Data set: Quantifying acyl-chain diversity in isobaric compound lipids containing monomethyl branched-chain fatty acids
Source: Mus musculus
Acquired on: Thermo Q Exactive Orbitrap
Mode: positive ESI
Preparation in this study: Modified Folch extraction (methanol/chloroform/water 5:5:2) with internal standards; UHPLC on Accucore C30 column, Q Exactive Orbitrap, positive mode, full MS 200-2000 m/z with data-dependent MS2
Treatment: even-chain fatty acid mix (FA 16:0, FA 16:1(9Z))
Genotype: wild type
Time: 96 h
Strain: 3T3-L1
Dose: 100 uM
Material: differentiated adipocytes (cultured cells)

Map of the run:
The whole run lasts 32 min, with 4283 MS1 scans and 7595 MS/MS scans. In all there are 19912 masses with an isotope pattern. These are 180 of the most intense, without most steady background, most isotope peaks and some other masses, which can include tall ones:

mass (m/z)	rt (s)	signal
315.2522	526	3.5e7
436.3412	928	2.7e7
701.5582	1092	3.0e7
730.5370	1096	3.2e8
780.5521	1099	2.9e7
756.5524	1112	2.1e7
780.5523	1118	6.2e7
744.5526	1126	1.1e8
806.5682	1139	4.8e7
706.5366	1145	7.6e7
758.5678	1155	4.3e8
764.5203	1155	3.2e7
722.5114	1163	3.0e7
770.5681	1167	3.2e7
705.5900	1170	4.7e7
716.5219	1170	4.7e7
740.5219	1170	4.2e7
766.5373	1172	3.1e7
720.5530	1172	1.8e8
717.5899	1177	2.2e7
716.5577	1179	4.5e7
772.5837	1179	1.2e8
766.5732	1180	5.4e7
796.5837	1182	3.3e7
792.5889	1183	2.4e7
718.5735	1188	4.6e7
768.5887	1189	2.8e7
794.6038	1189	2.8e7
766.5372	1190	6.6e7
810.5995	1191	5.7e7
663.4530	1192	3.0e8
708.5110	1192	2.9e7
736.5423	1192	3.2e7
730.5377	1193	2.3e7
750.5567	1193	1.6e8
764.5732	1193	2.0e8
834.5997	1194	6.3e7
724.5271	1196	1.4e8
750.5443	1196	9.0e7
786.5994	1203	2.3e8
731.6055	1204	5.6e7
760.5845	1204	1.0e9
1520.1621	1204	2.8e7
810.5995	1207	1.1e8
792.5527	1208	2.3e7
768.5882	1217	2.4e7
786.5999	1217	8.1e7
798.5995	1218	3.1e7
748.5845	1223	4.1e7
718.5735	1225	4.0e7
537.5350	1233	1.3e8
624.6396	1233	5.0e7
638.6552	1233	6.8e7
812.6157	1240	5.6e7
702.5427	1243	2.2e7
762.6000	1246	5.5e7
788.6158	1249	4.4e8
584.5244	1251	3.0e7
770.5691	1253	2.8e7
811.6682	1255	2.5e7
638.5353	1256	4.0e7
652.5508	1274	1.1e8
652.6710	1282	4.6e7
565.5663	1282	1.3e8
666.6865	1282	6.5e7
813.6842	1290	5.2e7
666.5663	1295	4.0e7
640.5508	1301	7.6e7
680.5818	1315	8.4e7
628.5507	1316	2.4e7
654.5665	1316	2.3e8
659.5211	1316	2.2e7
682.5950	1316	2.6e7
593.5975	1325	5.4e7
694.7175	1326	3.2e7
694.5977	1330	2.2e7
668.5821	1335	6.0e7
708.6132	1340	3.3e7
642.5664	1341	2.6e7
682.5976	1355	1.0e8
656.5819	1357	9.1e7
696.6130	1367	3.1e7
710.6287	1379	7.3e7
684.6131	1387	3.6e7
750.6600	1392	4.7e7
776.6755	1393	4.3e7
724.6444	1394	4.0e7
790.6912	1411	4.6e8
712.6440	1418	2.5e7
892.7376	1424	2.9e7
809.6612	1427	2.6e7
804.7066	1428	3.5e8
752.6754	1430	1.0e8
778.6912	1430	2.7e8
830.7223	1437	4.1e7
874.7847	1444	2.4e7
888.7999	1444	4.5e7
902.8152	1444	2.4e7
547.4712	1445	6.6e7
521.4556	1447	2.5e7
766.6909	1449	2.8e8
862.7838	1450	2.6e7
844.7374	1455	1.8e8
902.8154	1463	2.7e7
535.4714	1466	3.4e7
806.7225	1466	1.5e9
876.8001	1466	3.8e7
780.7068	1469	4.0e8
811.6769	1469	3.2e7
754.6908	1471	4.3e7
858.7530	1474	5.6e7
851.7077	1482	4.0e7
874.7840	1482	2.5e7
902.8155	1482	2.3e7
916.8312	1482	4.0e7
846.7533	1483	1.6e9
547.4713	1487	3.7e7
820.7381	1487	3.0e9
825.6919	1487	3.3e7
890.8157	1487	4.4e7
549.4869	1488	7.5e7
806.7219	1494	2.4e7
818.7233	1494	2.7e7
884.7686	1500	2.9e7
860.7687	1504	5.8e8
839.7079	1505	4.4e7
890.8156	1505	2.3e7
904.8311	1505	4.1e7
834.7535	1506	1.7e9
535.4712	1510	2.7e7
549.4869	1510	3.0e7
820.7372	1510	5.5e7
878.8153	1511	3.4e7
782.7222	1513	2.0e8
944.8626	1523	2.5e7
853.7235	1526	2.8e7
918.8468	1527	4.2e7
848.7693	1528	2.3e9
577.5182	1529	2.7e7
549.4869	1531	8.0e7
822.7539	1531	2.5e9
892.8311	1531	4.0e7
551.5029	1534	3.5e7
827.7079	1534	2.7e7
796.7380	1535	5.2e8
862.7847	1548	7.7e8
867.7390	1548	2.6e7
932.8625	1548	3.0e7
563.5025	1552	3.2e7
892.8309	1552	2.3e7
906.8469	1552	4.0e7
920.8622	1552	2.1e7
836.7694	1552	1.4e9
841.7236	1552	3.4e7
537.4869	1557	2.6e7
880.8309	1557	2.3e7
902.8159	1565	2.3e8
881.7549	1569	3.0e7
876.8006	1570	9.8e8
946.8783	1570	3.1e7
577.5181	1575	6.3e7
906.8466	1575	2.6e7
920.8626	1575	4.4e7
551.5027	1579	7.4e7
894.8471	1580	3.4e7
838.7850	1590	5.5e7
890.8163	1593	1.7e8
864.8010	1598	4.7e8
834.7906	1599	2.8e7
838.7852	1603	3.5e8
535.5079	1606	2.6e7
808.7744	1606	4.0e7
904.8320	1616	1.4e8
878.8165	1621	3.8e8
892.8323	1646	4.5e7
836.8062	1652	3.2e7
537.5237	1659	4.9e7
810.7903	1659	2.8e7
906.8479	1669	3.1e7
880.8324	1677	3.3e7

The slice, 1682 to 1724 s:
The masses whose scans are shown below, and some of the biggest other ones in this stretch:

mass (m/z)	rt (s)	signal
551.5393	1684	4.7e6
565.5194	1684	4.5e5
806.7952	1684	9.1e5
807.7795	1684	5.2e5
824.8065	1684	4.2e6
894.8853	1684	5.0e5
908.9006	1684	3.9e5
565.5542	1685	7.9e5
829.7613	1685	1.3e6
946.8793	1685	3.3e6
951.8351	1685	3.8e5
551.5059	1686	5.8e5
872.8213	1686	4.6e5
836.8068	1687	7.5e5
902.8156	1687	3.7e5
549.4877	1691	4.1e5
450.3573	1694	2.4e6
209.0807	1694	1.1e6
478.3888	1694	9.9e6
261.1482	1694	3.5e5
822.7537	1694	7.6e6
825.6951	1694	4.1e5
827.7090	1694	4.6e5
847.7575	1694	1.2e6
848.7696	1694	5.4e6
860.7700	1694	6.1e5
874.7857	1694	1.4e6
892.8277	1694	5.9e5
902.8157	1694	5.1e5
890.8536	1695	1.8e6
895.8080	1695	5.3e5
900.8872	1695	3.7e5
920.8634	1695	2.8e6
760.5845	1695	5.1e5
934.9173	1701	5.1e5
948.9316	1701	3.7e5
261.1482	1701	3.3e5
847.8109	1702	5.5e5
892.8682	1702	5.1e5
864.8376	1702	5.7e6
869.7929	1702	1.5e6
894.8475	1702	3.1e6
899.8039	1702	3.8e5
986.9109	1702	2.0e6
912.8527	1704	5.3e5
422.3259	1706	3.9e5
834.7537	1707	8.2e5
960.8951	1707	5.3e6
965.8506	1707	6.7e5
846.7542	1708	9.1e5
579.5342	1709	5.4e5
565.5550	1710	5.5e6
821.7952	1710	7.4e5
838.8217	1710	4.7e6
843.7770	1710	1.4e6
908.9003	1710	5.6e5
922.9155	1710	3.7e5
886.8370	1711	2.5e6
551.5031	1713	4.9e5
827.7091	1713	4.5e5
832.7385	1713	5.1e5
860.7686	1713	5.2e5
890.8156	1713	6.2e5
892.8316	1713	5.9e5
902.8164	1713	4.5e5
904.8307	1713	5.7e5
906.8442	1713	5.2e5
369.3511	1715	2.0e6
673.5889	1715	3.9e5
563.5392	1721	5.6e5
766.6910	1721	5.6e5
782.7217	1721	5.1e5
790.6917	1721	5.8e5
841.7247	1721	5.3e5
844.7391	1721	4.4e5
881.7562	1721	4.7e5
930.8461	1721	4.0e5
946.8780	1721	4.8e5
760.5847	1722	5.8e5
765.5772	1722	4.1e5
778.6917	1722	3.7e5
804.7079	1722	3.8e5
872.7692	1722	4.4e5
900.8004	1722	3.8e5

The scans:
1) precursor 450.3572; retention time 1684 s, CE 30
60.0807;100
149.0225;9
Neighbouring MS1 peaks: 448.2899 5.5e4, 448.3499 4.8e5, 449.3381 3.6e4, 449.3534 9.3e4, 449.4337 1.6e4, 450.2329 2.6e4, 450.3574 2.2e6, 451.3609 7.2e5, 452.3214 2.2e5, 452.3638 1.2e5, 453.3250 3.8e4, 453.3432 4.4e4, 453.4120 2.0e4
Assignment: Ion formula C27H48NO4+; adduct and structure open. Estimated probability 0.97.
Peak assignments: 149.0225: C8H5O3+; 60.0807: C3H10N+

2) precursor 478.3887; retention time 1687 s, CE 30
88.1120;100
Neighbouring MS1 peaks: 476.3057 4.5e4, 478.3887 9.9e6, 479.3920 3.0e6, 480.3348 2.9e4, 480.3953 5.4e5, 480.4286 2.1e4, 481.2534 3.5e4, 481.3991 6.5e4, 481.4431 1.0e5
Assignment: Best ion formula, uncertain: C29H52NO4+. Estimated probability 0.81.
Peak assignments: 88.1120: C5H14N+

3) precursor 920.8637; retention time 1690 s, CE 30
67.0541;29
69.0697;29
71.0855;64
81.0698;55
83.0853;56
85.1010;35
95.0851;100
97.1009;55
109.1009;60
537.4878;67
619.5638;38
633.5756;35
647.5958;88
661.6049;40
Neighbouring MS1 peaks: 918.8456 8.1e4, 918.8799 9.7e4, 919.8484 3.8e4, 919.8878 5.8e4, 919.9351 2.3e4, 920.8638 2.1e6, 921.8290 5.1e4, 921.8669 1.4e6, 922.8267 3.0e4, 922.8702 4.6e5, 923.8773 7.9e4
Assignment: Ion formula C58H114NO6+; adduct and structure open. Estimated probability 0.93.
Peak assignments: 647.5958: C42H79O4+; 619.5638: C40H75O4+; 537.4878: C34H65O4+; 109.1009: C8H13+; 97.1009: C7H13+; 95.0851: C7H11+; 85.1010: C6H13+; 83.0853: C6H11+; 81.0698: C6H9+; 71.0855: C5H11+; 69.0697: C5H9+; 67.0541: C5H7+

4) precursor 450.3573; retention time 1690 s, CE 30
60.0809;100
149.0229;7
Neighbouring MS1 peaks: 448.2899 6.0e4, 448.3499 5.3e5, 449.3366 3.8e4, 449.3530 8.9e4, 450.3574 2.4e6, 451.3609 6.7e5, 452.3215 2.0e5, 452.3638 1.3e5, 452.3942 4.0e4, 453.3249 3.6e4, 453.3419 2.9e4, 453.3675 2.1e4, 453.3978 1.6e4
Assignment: Best ion formula, uncertain: C27H48NO4+. Estimated probability 0.56.
Peak assignments: 149.0229: C8H5O3+; 60.0809: C3H10N+

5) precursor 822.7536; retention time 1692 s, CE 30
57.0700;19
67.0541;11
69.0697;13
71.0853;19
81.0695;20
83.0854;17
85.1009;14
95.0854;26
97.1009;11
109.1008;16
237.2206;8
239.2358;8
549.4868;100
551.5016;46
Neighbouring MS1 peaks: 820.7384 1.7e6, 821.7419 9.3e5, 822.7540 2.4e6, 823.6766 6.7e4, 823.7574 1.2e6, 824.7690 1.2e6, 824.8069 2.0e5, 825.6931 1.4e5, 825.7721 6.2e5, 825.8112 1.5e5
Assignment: triacylglycerol; TG 48:1; C51H96O6; [M+NH4]+.
Peak assignments: 551.5016: C35H67O4+; 549.4868: C35H65O4+; 239.2358: C16H31O+; 237.2206: C16H29O+; 109.1008: C8H13+; 97.1009: C7H13+; 95.0854: C7H11+; 85.1009: C6H13+; 83.0854: C6H11+; 81.0695: C6H9+; 71.0853: C5H11+; 69.0697: C5H9+; 67.0541: C5H7+; 57.0700: C4H9+

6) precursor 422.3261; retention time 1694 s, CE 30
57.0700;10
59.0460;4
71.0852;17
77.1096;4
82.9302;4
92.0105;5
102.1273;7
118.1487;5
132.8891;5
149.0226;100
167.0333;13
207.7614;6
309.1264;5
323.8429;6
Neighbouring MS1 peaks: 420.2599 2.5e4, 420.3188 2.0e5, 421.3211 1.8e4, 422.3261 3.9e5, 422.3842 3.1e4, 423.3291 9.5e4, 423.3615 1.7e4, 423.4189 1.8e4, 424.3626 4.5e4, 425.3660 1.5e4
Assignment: Likely formula C25H40O4 ([M+NH4]+, ion C25H44NO4+). Estimated probability 0.91. Class: Benzene and substituted derivatives.
Peak assignments: 167.0333: C8H7O4+; 149.0226: C8H5O3+; 71.0852: C5H11+; 57.0700: C4H9+

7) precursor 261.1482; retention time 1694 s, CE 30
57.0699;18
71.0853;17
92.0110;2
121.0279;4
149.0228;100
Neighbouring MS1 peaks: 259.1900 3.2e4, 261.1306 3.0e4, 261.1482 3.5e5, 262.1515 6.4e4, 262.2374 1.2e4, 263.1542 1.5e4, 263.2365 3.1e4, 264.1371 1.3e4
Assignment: Ion formula C16H21O3+; adduct and structure open. Estimated probability 1.00. Class: Benzene and substituted derivatives.
Peak assignments: 149.0228: C8H5O3+; 121.0279: C7H5O2+; 71.0853: C5H11+; 57.0699: C4H9+

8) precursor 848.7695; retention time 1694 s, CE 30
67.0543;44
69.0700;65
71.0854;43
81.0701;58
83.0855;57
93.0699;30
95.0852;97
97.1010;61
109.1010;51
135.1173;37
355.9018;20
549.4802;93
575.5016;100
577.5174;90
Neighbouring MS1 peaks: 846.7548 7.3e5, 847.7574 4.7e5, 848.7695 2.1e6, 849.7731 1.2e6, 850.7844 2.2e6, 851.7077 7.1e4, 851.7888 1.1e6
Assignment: Likely formula C53H98O6 ([M+NH4]+, ion C53H102NO6+). Estimated probability 0.95. Class: Glycerolipids.
Peak assignments: 577.5174: C37H69O4+; 575.5016: C37H67O4+; 135.1173: C10H15+; 109.1010: C8H13+; 97.1010: C7H13+; 95.0852: C7H11+; 93.0699: C7H9+; 83.0855: C6H11+; 81.0701: C6H9+; 71.0854: C5H11+; 69.0700: C5H9+; 67.0543: C5H7+

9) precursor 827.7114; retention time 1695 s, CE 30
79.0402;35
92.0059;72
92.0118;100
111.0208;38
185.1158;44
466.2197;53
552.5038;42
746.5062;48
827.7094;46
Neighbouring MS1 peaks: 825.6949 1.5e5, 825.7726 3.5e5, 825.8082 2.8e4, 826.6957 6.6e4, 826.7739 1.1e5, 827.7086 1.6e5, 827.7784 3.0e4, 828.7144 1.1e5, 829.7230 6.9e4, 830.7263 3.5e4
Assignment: Best ion formula, uncertain: C51H96NaO6+. Another ion of the same compound would help confirm this.

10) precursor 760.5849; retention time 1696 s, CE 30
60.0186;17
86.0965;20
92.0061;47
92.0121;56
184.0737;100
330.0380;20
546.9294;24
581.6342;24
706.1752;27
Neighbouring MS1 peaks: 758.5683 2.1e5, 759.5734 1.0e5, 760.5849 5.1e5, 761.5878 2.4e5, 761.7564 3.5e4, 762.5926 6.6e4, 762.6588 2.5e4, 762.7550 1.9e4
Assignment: phosphatidylcholine; PC 34:1; C42H82NO8P; [M+H]+.
Peak assignments: 184.0737: C5H15NO4P+; 86.0965: C5H12N+

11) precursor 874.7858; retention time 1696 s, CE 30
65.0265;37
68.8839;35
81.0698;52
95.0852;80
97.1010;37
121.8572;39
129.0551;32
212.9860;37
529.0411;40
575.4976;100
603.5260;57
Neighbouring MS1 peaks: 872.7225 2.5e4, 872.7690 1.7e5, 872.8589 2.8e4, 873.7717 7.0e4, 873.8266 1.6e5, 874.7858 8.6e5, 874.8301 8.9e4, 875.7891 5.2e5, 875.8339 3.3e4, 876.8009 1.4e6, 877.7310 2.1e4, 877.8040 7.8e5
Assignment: Ion formula C55H104NO6+; adduct and structure open.

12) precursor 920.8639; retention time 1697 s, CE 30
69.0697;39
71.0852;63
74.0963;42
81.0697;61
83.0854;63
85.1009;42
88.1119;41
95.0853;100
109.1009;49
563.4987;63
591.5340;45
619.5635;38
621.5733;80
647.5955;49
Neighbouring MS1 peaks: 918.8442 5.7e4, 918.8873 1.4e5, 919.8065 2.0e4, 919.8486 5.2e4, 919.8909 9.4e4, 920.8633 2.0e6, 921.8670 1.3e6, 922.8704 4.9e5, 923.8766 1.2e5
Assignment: Ion formula C58H114NO6+; adduct and structure open. Estimated probability 0.99. Class: Glycerolipids.
Peak assignments: 647.5955: C42H79O4+; 619.5635: C40H75O4+; 591.5340: C38H71O4+; 109.1009: C8H13+; 95.0853: C7H11+; 85.1009: C6H13+; 83.0854: C6H11+; 81.0697: C6H9+; 71.0852: C5H11+; 69.0697: C5H9+

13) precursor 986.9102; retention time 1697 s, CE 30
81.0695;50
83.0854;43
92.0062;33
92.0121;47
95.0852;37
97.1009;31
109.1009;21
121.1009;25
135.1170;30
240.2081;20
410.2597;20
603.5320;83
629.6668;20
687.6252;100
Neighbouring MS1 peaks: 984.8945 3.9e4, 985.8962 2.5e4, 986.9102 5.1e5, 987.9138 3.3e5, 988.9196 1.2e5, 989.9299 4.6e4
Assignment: Lipid: TG 60:3 (C63H116O6, [M+NH4]+).
Peak assignments: 687.6252: C45H83O4+; 603.5320: C39H71O4+; 135.1170: C10H15+; 121.1009: C9H13+; 109.1009: C8H13+; 97.1009: C7H13+; 95.0852: C7H11+; 83.0854: C6H11+; 81.0695: C6H9+

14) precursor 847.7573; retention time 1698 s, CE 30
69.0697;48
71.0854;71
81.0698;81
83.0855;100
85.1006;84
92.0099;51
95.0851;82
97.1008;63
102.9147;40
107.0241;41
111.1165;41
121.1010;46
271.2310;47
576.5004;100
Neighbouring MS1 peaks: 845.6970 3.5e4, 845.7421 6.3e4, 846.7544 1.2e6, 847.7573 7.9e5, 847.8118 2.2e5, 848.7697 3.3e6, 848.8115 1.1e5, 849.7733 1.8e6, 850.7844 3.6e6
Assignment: Ion formula C53H100NO6+; adduct and structure open. Estimated probability 0.98. Class: Glycerolipids. What was isolated is the M+1 isotope of that ion.

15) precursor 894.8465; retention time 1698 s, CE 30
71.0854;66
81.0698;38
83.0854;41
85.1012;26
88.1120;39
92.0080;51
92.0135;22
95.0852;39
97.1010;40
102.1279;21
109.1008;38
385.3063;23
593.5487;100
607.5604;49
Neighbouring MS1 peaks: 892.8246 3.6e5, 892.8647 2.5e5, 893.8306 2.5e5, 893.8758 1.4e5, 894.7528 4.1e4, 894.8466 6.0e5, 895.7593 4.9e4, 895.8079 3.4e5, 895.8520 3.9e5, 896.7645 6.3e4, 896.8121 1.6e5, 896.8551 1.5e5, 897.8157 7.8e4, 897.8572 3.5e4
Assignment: Ion formula C56H112NO6+; adduct and structure open. Estimated probability 0.99. Class: Glycerolipids.
Peak assignments: 593.5487: C38H73O4+; 109.1008: C8H13+; 97.1010: C7H13+; 95.0852: C7H11+; 85.1012: C6H13+; 83.0854: C6H11+; 81.0698: C6H9+; 71.0854: C5H11+

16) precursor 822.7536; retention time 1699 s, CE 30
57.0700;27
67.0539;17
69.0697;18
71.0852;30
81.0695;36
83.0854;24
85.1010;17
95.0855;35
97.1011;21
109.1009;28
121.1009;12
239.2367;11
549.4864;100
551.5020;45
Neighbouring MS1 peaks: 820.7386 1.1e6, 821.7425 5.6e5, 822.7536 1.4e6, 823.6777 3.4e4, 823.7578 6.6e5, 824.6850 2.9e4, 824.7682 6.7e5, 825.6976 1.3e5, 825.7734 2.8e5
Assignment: Lipid: TG 48:1 (C51H96O6, [M+NH4]+).
Peak assignments: 551.5020: C35H67O4+; 549.4864: C35H65O4+; 239.2367: C16H31O+; 121.1009: C9H13+; 109.1009: C8H13+; 97.1011: C7H13+; 95.0855: C7H11+; 85.1010: C6H13+; 83.0854: C6H11+; 81.0695: C6H9+; 71.0852: C5H11+; 69.0697: C5H9+; 67.0539: C5H7+; 57.0700: C4H9+

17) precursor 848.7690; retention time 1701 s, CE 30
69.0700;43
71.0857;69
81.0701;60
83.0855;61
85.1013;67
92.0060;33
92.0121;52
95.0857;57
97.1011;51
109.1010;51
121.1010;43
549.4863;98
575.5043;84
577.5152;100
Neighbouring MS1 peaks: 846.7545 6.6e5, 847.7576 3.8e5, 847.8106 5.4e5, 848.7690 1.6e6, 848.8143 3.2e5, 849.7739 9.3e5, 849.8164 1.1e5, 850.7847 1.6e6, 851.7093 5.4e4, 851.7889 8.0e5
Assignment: Lipid: TG 50:2 (C53H98O6, [M+NH4]+). Only the total of carbons and double bonds is known.
Peak assignments: 549.4863: C35H65O4+; 121.1010: C9H13+; 109.1010: C8H13+; 97.1011: C7H13+; 95.0857: C7H11+; 85.1013: C6H13+; 83.0855: C6H11+; 81.0701: C6H9+; 71.0857: C5H11+; 69.0700: C5H9+

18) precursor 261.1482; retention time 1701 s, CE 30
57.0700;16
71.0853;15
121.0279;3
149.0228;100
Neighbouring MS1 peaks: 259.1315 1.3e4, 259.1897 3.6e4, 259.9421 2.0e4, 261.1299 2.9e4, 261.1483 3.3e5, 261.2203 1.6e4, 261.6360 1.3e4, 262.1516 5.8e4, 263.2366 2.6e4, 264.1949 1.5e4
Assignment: Ion formula C16H21O3+; adduct and structure open. Estimated probability 1.00. Class: Benzene and substituted derivatives.
Peak assignments: 149.0228: C8H5O3+; 71.0853: C5H11+; 57.0700: C4H9+

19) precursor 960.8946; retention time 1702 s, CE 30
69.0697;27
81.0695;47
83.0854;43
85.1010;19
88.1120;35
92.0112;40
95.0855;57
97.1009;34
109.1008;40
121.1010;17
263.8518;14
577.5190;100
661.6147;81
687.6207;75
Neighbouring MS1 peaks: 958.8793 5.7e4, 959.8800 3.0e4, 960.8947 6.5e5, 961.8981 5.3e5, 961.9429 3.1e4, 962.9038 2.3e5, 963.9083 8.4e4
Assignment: Ion formula C61H118NO6+; adduct and structure open. Estimated probability 1.00. Class: Glycerolipids.
Peak assignments: 577.5190: C37H69O4+; 121.1010: C9H13+; 109.1008: C8H13+; 97.1009: C7H13+; 95.0855: C7H11+; 85.1010: C6H13+; 83.0854: C6H11+; 81.0695: C6H9+; 69.0697: C5H9+

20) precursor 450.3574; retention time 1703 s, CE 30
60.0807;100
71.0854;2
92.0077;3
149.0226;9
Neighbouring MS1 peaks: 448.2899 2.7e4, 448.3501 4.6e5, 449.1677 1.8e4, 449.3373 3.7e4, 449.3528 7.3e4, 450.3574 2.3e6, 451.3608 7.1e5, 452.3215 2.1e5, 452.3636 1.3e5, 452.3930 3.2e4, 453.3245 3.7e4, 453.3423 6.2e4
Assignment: Ion formula C27H48NO4+; adduct and structure open. Estimated probability 0.97.
Peak assignments: 149.0226: C8H5O3+; 60.0807: C3H10N+

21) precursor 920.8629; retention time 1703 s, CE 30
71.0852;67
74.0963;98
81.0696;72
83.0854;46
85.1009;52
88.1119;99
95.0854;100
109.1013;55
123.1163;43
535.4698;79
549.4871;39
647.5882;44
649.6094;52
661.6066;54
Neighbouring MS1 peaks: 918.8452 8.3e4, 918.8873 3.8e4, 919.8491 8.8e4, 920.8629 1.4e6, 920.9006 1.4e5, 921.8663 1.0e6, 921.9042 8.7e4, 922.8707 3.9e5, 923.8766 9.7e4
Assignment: Ion formula C58H114NO6+; adduct and structure open. Estimated probability 0.98.
Peak assignments: 649.6094: C42H81O4+; 549.4871: C35H65O4+; 535.4698: C34H63O4+; 123.1163: C9H15+; 109.1013: C8H13+; 95.0854: C7H11+; 85.1009: C6H13+; 83.0854: C6H11+; 81.0696: C6H9+; 71.0852: C5H11+

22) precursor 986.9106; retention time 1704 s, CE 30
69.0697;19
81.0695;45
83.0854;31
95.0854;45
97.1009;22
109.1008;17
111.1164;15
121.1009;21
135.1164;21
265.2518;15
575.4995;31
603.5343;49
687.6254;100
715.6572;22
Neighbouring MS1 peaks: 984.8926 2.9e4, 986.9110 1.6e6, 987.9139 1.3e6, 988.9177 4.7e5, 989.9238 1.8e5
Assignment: Lipid: TG 60:3 (C63H116O6, [M+NH4]+).
Peak assignments: 715.6572: C47H87O4+; 687.6254: C45H83O4+; 603.5343: C39H71O4+; 265.2518: C18H33O+; 135.1164: C10H15+; 121.1009: C9H13+; 111.1164: C8H15+; 109.1008: C8H13+; 97.1009: C7H13+; 95.0854: C7H11+; 83.0854: C6H11+; 81.0695: C6H9+; 69.0697: C5H9+

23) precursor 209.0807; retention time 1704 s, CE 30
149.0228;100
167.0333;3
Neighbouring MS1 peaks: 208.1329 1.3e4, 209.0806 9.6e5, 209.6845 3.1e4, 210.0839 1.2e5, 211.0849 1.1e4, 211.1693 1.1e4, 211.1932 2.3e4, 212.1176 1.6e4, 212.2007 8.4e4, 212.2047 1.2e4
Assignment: Likely formula C11H12O4 ([M+H]+, ion C11H13O4+). Estimated probability 1.00. Class: Benzene and substituted derivatives.
Ranked candidates for C11H12O4 [M+H]+: 2-propoxycarbonylbenzoic acid, CCCOC(=O)c1ccccc1C(=O)O, p=0.27; not listed, p=0.73
Peak assignments: 149.0228: C8H5O3+

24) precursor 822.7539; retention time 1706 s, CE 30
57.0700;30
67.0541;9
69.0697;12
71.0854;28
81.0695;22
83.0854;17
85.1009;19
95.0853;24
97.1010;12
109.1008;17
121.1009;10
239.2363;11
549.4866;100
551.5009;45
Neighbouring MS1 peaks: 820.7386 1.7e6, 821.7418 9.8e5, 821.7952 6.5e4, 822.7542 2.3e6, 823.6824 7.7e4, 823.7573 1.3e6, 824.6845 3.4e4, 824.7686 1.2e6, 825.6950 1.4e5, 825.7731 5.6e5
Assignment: triacylglycerol; TG 48:1; C51H96O6; [M+NH4]+.
Peak assignments: 551.5009: C35H67O4+; 549.4866: C35H65O4+; 239.2363: C16H31O+; 121.1009: C9H13+; 109.1008: C8H13+; 97.1010: C7H13+; 95.0853: C7H11+; 85.1009: C6H13+; 83.0854: C6H11+; 81.0695: C6H9+; 71.0854: C5H11+; 69.0697: C5H9+; 67.0541: C5H7+; 57.0700: C4H9+

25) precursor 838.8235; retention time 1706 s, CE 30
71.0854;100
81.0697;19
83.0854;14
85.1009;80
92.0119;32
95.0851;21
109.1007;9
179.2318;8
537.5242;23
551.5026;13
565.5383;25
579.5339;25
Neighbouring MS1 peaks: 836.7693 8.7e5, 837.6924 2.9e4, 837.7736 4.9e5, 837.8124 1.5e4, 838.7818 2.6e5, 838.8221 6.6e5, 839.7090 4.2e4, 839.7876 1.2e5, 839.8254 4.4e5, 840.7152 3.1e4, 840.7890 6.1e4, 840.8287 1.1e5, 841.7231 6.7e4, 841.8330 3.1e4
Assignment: Ion formula C53H108NO5+; adduct and structure open. Estimated probability 0.98. Class: Glycerolipids.
Peak assignments: 537.5242: C35H69O3+; 109.1007: C8H13+; 95.0851: C7H11+; 85.1009: C6H13+; 83.0854: C6H11+; 81.0697: C6H9+; 71.0854: C5H11+

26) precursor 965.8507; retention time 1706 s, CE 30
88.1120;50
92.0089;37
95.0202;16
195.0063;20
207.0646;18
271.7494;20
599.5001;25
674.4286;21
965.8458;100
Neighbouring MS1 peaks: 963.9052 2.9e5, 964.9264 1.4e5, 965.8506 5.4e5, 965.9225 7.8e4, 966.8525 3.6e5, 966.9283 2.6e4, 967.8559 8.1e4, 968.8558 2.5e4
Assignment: Best ion formula, uncertain: C61H114NaO6+. Another ion of the same compound would help confirm this.

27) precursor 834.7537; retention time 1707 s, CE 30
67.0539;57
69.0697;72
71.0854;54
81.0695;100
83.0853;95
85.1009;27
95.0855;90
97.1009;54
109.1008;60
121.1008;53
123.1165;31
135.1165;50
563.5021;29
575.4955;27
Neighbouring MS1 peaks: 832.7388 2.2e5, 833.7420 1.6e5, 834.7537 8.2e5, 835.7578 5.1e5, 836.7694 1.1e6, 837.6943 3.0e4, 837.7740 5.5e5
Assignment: Likely formula C52H96O6 ([M+NH4]+, ion C52H100NO6+). Estimated probability 0.93. Class: Glycerolipids.
Peak assignments: 563.5021: C36H67O4+; 135.1165: C10H15+; 123.1165: C9H15+; 121.1008: C9H13+; 109.1008: C8H13+; 97.1009: C7H13+; 95.0855: C7H11+; 85.1009: C6H13+; 83.0853: C6H11+; 81.0695: C6H9+; 71.0854: C5H11+; 69.0697: C5H9+; 67.0539: C5H7+

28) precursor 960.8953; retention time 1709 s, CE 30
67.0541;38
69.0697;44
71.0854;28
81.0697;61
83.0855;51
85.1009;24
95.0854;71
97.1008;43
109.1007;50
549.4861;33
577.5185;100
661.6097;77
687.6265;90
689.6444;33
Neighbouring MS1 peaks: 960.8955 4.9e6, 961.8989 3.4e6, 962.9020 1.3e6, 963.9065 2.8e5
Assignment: Lipid: TG 58:2 (C61H114O6, [M+NH4]+).
Peak assignments: 689.6444: C45H85O4+; 687.6265: C45H83O4+; 661.6097: C43H81O4+; 577.5185: C37H69O4+; 549.4861: C35H65O4+; 109.1007: C8H13+; 97.1008: C7H13+; 95.0854: C7H11+; 85.1009: C6H13+; 83.0855: C6H11+; 81.0697: C6H9+; 71.0854: C5H11+; 69.0697: C5H9+; 67.0541: C5H7+

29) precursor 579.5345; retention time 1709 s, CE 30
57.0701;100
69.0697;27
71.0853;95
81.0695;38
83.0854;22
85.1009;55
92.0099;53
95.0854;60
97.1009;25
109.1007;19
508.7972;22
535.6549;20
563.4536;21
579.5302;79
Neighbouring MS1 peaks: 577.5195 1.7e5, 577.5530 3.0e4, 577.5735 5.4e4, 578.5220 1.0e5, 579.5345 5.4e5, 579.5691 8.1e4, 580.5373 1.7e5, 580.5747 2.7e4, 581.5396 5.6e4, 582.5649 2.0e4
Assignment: Ion formula C37H71O4+; adduct and structure open. Estimated probability 1.00. Class: Glycerolipids.
Peak assignments: 579.5302: precursor; 109.1007: C8H13+; 97.1009: C7H13+; 95.0854: C7H11+; 85.1009: C6H13+; 83.0854: C6H11+; 81.0695: C6H9+; 71.0853: C5H11+; 69.0697: C5H9+; 57.0701: C4H9+

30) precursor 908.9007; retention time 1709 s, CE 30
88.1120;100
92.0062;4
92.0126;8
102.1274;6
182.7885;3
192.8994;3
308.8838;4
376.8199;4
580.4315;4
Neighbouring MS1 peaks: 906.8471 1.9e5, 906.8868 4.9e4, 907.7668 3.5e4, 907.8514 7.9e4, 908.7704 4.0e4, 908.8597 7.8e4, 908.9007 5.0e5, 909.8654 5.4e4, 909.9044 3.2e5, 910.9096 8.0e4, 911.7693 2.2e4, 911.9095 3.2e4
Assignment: Fragments with one fitting formula: 102.1274 C6H16N+, 88.1120 C5H14N+. No formula scored well. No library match.

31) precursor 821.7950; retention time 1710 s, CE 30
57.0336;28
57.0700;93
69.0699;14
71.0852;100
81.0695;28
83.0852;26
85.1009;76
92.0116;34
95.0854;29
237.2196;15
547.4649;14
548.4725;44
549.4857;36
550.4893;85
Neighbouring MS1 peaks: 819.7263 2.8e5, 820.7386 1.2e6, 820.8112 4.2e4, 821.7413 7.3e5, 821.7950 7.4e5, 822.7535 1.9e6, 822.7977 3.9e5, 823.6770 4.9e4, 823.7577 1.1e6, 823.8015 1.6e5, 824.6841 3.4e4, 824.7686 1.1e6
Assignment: Appears at about the same time as scan 25, and together they fit one molecule, C53H104O5, as [M+NH4]+ there and [M+H]+ here. The ion is then C53H105O5+.
Peak assignments: 95.0854: C7H11+; 85.1009: C6H13+; 83.0852: C6H11+; 81.0695: C6H9+; 71.0852: C5H11+; 69.0699: C5H9+; 57.0700: C4H9+; 57.0336: C3H5O+

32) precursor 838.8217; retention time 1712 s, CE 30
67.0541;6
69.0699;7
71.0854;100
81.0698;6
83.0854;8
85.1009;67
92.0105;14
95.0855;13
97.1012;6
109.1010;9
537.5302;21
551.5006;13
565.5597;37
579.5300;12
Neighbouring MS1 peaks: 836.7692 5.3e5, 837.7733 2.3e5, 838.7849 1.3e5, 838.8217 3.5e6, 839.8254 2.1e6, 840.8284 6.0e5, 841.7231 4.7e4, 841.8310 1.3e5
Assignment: Best ion formula, uncertain: C53H108NO5+.
Peak assignments: 109.1010: C8H13+; 97.1012: C7H13+; 95.0855: C7H11+; 85.1009: C6H13+; 83.0854: C6H11+; 81.0698: C6H9+; 71.0854: C5H11+; 69.0699: C5H9+; 67.0541: C5H7+

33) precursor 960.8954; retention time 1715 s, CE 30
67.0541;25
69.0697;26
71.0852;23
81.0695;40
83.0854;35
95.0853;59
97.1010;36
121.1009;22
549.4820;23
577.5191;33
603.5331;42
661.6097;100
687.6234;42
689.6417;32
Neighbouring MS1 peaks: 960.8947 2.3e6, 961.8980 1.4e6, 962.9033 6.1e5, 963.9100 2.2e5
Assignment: Ion formula C61H118NO6+; adduct and structure open. Estimated probability 0.99. Class: Glycerolipids.
Peak assignments: 689.6417: C45H85O4+; 661.6097: C43H81O4+; 603.5331: C39H71O4+; 577.5191: C37H69O4+; 121.1009: C9H13+; 97.1010: C7H13+; 95.0853: C7H11+; 83.0854: C6H11+; 81.0695: C6H9+; 71.0852: C5H11+; 69.0697: C5H9+; 67.0541: C5H7+

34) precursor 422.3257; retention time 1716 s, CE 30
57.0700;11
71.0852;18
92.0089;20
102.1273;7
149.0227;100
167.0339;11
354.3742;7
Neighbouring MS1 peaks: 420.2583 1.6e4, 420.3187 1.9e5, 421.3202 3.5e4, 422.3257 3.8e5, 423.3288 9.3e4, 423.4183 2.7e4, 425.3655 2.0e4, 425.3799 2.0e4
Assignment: Likely formula C25H40O4 ([M+NH4]+, ion C25H44NO4+). Estimated probability 0.92. Class: Benzene and substituted derivatives.
Peak assignments: 167.0339: C8H7O4+; 149.0227: C8H5O3+; 71.0852: C5H11+; 57.0700: C4H9+

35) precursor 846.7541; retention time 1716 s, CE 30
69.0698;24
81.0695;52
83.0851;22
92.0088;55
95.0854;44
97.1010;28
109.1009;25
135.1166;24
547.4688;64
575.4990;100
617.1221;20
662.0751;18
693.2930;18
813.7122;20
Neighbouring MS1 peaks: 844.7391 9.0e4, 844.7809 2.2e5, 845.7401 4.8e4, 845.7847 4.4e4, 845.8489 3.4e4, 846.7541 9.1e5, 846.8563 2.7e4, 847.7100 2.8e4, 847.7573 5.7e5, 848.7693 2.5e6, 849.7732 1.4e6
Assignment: Ion formula C53H100NO6+; adduct and structure open.

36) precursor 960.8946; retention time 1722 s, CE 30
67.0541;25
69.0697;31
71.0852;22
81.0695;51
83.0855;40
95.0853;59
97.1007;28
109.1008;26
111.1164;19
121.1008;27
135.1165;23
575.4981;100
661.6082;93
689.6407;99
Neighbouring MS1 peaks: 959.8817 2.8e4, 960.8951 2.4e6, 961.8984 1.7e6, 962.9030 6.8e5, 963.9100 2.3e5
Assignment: triacylglycerol; TG 58:2; C61H114O6; [M+NH4]+.
Peak assignments: 689.6407: C45H85O4+; 135.1165: C10H15+; 121.1008: C9H13+; 111.1164: C8H15+; 109.1008: C8H13+; 97.1007: C7H13+; 95.0853: C7H11+; 83.0855: C6H11+; 81.0695: C6H9+; 71.0852: C5H11+; 69.0697: C5H9+; 67.0541: C5H7+

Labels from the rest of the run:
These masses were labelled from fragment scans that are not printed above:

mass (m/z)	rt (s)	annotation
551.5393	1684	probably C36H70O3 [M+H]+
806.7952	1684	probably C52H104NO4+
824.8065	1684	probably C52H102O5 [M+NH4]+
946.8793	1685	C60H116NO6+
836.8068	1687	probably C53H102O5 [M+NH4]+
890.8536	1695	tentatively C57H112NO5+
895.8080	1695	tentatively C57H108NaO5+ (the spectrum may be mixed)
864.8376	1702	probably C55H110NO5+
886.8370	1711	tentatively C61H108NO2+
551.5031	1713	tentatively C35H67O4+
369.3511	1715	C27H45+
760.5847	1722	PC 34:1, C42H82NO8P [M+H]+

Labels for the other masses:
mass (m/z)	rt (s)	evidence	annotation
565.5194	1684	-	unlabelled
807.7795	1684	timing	probably [M+H]+ of the molecule that gives 824.8065 (C52H102O5)
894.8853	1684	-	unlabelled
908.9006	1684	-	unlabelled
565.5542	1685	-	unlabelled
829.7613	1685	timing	probably [M+Na]+ of the molecule that gives 824.8065 (C52H102O5)
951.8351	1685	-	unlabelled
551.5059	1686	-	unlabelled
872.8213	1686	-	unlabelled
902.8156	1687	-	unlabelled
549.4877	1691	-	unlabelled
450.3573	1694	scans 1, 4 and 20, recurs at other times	C27H48NO4+ (perhaps background, or a peak's tail)
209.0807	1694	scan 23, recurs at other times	probably C11H12O4 [M+H]+ (perhaps background, or a peak's tail)
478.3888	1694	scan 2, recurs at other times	tentatively C29H52NO4+ (perhaps background, or a peak's tail)
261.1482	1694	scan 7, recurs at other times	C16H21O3+ (perhaps background, or a peak's tail)
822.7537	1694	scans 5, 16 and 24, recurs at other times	TG 48:1, C51H96O6 [M+NH4]+ (perhaps background, or a peak's tail)
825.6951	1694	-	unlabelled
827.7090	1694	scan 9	tentatively C51H96NaO6+
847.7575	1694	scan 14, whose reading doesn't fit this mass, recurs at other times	unlabelled (perhaps background, or a peak's tail)
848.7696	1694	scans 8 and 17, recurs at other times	TG 50:2, C53H98O6 [M+NH4]+ (perhaps background, or a peak's tail)
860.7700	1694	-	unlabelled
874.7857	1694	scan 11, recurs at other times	probably C55H104NO6+ (perhaps background, or a peak's tail)
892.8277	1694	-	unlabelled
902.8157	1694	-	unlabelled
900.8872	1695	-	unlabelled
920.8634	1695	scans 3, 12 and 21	C58H114NO6+
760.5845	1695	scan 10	PC 34:1, C42H82NO8P [M+H]+
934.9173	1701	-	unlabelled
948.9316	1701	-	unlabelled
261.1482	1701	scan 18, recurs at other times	C16H21O3+ (perhaps background, or a peak's tail)
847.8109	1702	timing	probably [M+H]+ of the molecule that gives 864.8376 (C55H106O5)
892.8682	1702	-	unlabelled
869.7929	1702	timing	probably [M+Na]+ of the molecule that gives 864.8376 (C55H106O5)
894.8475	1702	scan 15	C56H112NO6+
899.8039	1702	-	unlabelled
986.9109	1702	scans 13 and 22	TG 60:3, C63H116O6 [M+NH4]+
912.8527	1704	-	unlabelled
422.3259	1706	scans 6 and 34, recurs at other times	probably C25H40O4 [M+NH4]+ (perhaps background, or a peak's tail)
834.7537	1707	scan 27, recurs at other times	probably C52H96O6 [M+NH4]+ (perhaps background, or a peak's tail)
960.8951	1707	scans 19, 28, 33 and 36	TG 58:2, C61H114O6 [M+NH4]+
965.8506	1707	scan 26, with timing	probably [M+Na]+ of the molecule that gives 960.8951 (TG 58:2)
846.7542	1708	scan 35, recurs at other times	probably C53H100NO6+ (perhaps background, or a peak's tail)
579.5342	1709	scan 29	C37H71O4+
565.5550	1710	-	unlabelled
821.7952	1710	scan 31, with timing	probably [M+H]+ of the molecule that gives 838.8217 (C53H104O5)
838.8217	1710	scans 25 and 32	C53H108NO5+, which with 821.7952 and 843.7770 fits [M+NH4]+ of C53H104O5
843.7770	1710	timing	probably [M+Na]+ of the molecule that gives 838.8217 (C53H104O5)
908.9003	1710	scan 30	unlabelled
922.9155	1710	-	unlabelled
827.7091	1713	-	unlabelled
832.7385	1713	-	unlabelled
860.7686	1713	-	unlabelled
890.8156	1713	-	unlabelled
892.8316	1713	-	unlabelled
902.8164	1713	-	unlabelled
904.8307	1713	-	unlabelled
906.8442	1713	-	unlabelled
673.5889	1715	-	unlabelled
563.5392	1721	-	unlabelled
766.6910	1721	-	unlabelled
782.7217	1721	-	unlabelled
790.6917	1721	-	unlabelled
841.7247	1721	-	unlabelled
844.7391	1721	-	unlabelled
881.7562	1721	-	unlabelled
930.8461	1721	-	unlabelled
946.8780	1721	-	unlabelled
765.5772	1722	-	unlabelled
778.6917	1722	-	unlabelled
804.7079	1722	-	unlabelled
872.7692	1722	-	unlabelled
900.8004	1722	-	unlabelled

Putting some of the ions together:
- At 1684 s, 3 masses probably come from one molecule, C52H102O5: 824.8065 [M+NH4]+, 807.7795 [M+H]+ and 829.7613 [M+Na]+.
- At 1702 s, 3 masses probably come from one molecule, C55H106O5: 864.8376 [M+NH4]+, 847.8109 [M+H]+ and 869.7929 [M+Na]+.
- At 1707 s, 2 masses probably come from one molecule, TG 58:2 (C61H114O6): 960.8951 [M+NH4]+ and 965.8506 [M+Na]+.
- At 1710 s, 3 masses probably come from one molecule, C53H104O5: 838.8217 [M+NH4]+, 821.7952 [M+H]+ and 843.7770 [M+Na]+.